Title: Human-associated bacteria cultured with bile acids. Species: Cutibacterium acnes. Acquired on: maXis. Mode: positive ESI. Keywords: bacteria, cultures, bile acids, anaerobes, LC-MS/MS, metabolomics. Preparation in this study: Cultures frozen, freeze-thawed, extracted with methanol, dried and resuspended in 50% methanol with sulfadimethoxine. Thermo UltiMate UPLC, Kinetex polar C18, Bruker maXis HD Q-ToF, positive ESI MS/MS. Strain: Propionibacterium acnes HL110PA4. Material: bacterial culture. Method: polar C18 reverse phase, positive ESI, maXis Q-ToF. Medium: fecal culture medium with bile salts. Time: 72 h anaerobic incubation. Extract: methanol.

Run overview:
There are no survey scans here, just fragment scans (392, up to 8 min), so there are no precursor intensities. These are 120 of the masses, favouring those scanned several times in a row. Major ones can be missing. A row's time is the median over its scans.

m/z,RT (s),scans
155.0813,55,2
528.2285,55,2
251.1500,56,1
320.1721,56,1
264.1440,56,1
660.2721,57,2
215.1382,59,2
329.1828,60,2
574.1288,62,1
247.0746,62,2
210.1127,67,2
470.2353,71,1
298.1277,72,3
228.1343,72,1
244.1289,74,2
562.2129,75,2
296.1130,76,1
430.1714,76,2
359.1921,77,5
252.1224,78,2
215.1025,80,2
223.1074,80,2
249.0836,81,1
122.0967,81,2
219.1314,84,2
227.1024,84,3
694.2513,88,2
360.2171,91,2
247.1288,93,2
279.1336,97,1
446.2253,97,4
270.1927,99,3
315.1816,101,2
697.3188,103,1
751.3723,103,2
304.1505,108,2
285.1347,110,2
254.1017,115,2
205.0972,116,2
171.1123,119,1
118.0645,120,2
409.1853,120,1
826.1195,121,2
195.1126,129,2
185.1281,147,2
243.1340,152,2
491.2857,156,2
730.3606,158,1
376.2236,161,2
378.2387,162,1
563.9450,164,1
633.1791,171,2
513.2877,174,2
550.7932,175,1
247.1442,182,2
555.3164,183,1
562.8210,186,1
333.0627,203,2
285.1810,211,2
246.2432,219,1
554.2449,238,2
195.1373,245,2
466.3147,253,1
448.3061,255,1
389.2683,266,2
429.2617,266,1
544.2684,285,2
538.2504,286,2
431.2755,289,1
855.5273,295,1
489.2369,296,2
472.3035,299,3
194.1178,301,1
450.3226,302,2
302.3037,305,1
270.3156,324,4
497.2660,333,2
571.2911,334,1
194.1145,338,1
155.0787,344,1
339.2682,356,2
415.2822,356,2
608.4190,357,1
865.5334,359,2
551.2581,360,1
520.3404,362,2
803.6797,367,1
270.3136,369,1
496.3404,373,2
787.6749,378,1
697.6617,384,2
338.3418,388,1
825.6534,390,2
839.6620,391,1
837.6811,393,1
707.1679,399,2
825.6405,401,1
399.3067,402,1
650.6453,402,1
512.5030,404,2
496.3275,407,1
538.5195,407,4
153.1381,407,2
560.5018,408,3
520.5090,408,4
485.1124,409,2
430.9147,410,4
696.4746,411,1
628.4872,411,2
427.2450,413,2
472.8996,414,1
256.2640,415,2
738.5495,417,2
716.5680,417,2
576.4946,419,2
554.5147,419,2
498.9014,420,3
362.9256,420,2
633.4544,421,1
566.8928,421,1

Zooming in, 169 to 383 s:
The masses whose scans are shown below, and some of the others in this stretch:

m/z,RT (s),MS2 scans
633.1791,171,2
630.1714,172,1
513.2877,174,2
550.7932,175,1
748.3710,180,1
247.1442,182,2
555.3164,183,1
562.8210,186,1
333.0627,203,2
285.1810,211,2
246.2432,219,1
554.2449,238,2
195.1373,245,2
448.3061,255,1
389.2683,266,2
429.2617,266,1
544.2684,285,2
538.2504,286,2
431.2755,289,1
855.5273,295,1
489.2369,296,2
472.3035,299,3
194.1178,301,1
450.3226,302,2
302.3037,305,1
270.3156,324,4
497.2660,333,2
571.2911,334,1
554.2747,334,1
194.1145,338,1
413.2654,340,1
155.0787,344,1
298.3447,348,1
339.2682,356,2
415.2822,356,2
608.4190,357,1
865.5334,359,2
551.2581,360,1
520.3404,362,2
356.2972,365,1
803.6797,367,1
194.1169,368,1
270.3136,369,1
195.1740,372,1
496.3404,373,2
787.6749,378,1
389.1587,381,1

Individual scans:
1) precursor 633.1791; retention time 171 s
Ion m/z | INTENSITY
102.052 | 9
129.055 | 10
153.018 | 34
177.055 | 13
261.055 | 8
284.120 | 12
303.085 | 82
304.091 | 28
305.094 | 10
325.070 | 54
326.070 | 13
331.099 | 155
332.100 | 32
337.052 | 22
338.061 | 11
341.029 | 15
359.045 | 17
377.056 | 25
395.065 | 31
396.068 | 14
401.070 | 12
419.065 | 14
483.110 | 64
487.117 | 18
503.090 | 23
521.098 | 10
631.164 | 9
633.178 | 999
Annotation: [M+Na]+ of C28H34O15; probably Hesperidin, COc1ccc(C2CC(=O)c3c(O)cc(OC4OC(COC5OC(C)C(O)C(O)C5O)C(O)C(O)C4O)cc3O2)cc1O or a near isomer. (p = 0.88).
Peak assignments: m/z 129.055 C6H9O3+; m/z 153.018 C7H5O4+; m/z 177.055 C10H9O3+; m/z 261.055 C17H9O3+; m/z 304.091 C14H17NaO6+•; m/z 331.099 C12H20NaO9+; m/z 337.052 C13H14NaO9+; m/z 341.029 C17H9O8+; m/z 377.056 C10H17O15+; m/z 483.110 C19H24NaO13+; m/z 633.178 C28H34NaO15+ precursor
Structure candidates for C28H34O15 [M+Na]+, most likely first: Hesperidin, COc1ccc(C2CC(=O)c3c(O)cc(OC4OC(COC5OC(C)C(O)C(O)C5O)C(O)C(O)C4O)cc3O2)cc1O, p=0.30; Neohesperidin, COc1ccc(C2CC(=O)c3c(O)cc(OC4OC(CO)C(O)C(O)C4OC4OC(C)C(O)C(O)C4O)cc3O2)cc1O, p=0.10; COc1cc(C2CC(=O)c3c(O)cc(OC4OC(CO)C(O)C(O)C4OC4OC(C)C(O)C(O)C4O)cc3O2)ccc1O, p=0.04; none of these, p=0.56

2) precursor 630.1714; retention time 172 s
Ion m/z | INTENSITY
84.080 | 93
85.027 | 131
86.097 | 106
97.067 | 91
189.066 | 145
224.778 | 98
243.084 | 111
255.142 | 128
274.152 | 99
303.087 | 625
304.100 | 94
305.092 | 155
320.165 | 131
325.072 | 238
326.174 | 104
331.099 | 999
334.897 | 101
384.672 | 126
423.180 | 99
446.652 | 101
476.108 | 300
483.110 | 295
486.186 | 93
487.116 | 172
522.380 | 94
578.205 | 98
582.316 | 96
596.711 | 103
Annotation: Fragments with one fitting formula: 86.097 C5H12N+, 84.080 C5H10N+. No formula scored well. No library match.

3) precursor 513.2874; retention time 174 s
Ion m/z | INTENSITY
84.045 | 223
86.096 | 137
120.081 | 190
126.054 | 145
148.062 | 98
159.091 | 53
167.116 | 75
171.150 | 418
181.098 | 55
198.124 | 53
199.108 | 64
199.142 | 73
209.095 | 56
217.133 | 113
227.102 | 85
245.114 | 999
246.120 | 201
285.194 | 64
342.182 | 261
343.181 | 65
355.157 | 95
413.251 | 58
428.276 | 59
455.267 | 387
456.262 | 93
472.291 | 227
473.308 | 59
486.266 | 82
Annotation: Fragments with one fitting formula: 171.150 C9H19N2O+, 159.091 C10H11N2+, 120.081 C8H10N+, 86.096 C5H12N+, 84.045 C4H6NO+. Commonly read as 120.081 (phenylalanine immonium), 84.045 (glutamate or glutamine fragment), though other structures fit. No formula scored well. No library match.

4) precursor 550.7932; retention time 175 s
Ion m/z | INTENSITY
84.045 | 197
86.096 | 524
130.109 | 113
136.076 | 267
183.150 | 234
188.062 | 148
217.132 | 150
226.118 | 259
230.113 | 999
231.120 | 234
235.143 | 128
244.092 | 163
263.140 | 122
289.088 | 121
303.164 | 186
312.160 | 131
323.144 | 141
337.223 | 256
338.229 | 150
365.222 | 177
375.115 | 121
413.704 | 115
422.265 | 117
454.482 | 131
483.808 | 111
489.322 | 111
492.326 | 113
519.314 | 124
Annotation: Fragments with one fitting formula: 136.076 C8H10NO+, 86.096 C5H12N+, 84.045 C4H6NO+. Commonly read as 136.076 (tyrosine immonium), 86.096 (leucine or isoleucine immonium), 84.045 (glutamate or glutamine fragment), though other structures fit. No formula scored well. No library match.

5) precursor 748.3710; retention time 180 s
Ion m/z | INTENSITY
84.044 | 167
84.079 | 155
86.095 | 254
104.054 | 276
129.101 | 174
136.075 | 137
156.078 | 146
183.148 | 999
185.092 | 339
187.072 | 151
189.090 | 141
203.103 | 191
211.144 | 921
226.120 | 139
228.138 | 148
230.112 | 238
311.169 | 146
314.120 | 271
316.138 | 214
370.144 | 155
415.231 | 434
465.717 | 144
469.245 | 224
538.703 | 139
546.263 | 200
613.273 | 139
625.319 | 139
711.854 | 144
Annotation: Best ion formula, uncertain: C35H54N7O9S+. A better scan would help confirm this. (p = 0.76).
Peak assignments: m/z 84.044 C4H6NO+; m/z 129.101 C6H13N2O+; m/z 136.075 C8H10NO+; m/z 183.148 C10H19N2O+; m/z 185.092 C8H13N2O3+; m/z 211.144 C11H19N2O2+; m/z 228.138 C15H18NO+
Structure candidates for C35H53N7O9S [M+H]+, most likely first: CSCCC(NC(=O)C(NC(=O)C(N)C(C)O)C(C)O)C(=O)N1CCCC1C(=O)NC(CC(C)C)C(=O)NC(Cc1c[nH]c2ccccc12)C(=O)O, p=0.16; none of these, p=0.84

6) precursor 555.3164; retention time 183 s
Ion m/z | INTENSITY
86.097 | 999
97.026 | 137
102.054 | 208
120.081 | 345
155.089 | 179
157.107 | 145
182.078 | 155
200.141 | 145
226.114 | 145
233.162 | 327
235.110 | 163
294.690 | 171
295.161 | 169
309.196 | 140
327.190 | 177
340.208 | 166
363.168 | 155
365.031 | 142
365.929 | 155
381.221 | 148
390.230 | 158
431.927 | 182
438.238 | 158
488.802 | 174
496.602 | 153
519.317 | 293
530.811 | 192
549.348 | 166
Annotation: Best ion formula, uncertain: C30H43N4O6+. A better scan would help confirm this. (p = 0.80).
Peak assignments: m/z 86.097 C5H12N+; m/z 102.054 C4H8NO2+; m/z 120.081 C8H10N+; m/z 182.078 C4H12N3O5+; m/z 235.110 C15H13N3+•; m/z 295.161 C10H23N4O6+; m/z 309.196 C20H25N2O+; m/z 327.190 C16H27N2O5+; m/z 363.168 C22H23N2O3+; m/z 381.221 C28H29O+; m/z 390.230 C25H30N2O2+•; m/z 438.238 C25H32N3O4+

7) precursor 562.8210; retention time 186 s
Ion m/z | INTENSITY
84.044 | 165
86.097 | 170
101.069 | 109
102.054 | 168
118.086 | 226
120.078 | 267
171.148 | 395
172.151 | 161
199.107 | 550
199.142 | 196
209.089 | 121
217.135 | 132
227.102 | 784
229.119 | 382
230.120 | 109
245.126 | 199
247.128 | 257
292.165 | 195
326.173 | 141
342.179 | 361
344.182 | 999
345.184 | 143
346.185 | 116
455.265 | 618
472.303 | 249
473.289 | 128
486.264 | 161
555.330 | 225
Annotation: Fragments with one fitting formula: 118.086 C5H12NO2+, 102.054 C4H8NO2+, 86.097 C5H12N+, 84.044 C4H6NO+. Commonly read as 86.097 (leucine or isoleucine immonium), 84.044 (glutamate or glutamine fragment), though other structures fit. No formula scored well. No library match.

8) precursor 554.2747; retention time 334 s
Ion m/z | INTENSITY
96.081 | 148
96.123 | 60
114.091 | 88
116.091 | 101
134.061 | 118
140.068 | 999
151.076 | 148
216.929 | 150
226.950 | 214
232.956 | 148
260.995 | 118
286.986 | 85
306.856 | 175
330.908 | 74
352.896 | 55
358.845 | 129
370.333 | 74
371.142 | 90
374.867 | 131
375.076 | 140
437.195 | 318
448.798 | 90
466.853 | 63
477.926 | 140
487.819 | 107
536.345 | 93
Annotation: Fragments with one fitting formula: 151.076 C9H11O2+, 114.091 C6H12NO+, 96.081 C6H10N+. No formula scored well. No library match.

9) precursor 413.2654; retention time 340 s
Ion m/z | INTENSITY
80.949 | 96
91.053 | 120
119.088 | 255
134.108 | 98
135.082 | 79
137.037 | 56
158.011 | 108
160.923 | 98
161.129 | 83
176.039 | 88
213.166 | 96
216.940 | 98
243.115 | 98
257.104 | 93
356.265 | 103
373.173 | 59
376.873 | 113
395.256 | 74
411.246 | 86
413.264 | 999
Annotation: Best ion formula, uncertain: C24H38NaO4+. A better scan would help confirm this.

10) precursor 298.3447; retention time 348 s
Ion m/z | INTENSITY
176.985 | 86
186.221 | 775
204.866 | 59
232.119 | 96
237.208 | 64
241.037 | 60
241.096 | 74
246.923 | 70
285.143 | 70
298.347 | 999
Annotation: Composition C20H44N+; not identified further. A better scan would help confirm this. (p = 0.94).
Peak assignments: m/z 186.221 C12H28N+; m/z 298.347 C20H44N+ precursor

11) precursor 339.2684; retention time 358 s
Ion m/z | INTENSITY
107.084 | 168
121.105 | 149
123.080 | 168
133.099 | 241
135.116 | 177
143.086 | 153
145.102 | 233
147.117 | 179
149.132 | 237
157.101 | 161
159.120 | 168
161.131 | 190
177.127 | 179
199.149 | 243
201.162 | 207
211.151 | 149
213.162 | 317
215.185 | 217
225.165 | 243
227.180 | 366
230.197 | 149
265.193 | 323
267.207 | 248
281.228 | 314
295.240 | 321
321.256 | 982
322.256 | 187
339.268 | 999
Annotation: Best ion formula, uncertain: C24H35O+.

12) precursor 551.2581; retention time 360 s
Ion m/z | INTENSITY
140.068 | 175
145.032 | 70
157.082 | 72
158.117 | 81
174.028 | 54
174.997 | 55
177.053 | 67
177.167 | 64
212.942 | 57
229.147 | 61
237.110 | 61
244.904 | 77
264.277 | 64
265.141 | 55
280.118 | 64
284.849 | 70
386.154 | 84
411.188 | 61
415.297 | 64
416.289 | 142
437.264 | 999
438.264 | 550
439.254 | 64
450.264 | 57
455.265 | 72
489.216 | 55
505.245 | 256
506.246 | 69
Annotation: Best ion formula, uncertain: C30H40NaO8+. A better scan would help confirm this.

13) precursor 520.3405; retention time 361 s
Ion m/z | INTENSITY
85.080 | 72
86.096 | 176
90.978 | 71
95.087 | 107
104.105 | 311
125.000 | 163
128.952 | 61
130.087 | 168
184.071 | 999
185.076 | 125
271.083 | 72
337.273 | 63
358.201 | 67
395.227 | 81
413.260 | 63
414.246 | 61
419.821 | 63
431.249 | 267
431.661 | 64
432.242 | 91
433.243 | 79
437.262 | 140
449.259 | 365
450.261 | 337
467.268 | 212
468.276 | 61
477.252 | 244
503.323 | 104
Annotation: Composition C26H51NO7P+; not identified further. A better scan would help confirm this.

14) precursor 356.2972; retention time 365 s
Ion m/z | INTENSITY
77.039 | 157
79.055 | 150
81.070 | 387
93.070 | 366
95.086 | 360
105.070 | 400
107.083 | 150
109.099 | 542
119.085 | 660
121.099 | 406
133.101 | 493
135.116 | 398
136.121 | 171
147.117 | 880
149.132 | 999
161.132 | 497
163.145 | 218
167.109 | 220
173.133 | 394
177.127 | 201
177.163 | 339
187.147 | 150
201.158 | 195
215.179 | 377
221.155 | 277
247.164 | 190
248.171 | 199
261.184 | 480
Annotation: Best ion formula, uncertain: C24H38NO+. A better scan would help confirm this. (p = 0.78).
Peak assignments: m/z 77.039 C6H5+; m/z 81.070 C6H9+; m/z 93.070 C7H9+; m/z 95.086 C7H11+; m/z 105.070 C8H9+; m/z 119.085 C9H11+; m/z 133.101 C10H13+; m/z 135.116 C10H15+; m/z 147.117 C11H15+; m/z 149.132 C11H17+; m/z 161.132 C12H17+; m/z 173.133 C13H17+; m/z 177.127 C12H17O+; m/z 177.163 C13H21+; m/z 215.179 C16H23+

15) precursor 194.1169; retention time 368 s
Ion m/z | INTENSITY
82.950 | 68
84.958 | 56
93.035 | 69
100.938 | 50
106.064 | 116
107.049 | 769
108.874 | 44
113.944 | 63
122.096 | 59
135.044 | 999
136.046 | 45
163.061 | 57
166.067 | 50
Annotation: Composition C11H16NO2+; not identified further. A better scan would help confirm this. (p = 0.97).
Peak assignments: m/z 107.049 C7H7O+; m/z 122.096 C8H12N+; m/z 135.044 C8H7O2+

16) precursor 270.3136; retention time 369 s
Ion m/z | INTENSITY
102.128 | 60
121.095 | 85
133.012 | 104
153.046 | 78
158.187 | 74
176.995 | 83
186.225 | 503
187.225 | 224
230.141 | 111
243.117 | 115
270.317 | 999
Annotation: Composition C18H40N+; not identified further. A better scan would help confirm this. Much of the strong signal is not assigned to this ion.

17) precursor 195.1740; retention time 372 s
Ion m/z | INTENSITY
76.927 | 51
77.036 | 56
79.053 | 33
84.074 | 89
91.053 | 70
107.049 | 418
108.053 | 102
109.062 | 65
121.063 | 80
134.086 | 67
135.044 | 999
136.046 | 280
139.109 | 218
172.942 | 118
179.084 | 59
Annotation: Composition C13H23O+; not identified further. A better scan would help confirm this. Much of the strong signal is not assigned to this ion.

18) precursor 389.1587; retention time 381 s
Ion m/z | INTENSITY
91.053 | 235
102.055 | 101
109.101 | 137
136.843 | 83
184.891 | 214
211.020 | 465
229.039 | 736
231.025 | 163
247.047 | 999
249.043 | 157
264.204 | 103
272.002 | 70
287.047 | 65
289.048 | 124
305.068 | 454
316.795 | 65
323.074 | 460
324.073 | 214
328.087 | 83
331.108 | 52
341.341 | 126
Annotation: Fragments with one fitting formula: 109.101 C8H13+, 102.055 C4H8NO2+. No formula scored well. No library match.

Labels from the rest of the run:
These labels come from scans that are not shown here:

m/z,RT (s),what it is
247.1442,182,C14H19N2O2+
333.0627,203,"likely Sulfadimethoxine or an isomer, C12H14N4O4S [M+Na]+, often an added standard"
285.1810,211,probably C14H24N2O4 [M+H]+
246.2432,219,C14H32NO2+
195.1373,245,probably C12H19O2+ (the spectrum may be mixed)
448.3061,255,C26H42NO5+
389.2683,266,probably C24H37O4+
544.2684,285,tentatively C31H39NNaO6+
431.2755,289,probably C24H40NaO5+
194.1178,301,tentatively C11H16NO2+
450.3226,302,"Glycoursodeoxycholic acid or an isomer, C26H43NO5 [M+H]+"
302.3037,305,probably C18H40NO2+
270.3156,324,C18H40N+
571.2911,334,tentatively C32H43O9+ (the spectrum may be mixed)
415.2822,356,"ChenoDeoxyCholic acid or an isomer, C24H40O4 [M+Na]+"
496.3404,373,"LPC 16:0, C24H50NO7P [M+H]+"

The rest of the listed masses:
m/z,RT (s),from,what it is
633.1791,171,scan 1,"likely Hesperidin or an isomer, C28H34O15 [M+Na]+"
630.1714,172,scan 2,no label
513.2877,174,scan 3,no label
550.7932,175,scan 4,no label
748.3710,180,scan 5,tentatively C35H54N7O9S+
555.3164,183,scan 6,tentatively C30H43N4O6+
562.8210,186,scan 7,no label
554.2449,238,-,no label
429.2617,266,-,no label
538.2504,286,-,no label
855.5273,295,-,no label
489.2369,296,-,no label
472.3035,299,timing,probably [M+Na]+ of the molecule that gives 450.3226 (Glycoursodeoxycholic acid or an isomer)
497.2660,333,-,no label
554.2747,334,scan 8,no label
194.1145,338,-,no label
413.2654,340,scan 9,tentatively C24H38NaO4+
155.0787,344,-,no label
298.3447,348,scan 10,probably C20H44N+
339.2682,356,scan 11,tentatively C24H35O+
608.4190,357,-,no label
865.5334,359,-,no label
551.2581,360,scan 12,tentatively C30H40NaO8+
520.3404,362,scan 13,probably C26H51NO7P+
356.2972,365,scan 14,tentatively C24H38NO+
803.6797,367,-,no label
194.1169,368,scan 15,probably C11H16NO2+
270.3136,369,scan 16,probably C18H40N+ (the spectrum may be mixed)
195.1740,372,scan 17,probably C13H23O+ (the spectrum may be mixed)
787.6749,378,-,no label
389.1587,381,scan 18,no label

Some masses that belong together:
- At 302 s, 2 masses probably come from one molecule, Glycoursodeoxycholic acid or an isomer (C26H43NO5): 450.3226 [M+H]+ and 472.3035 [M+Na]+.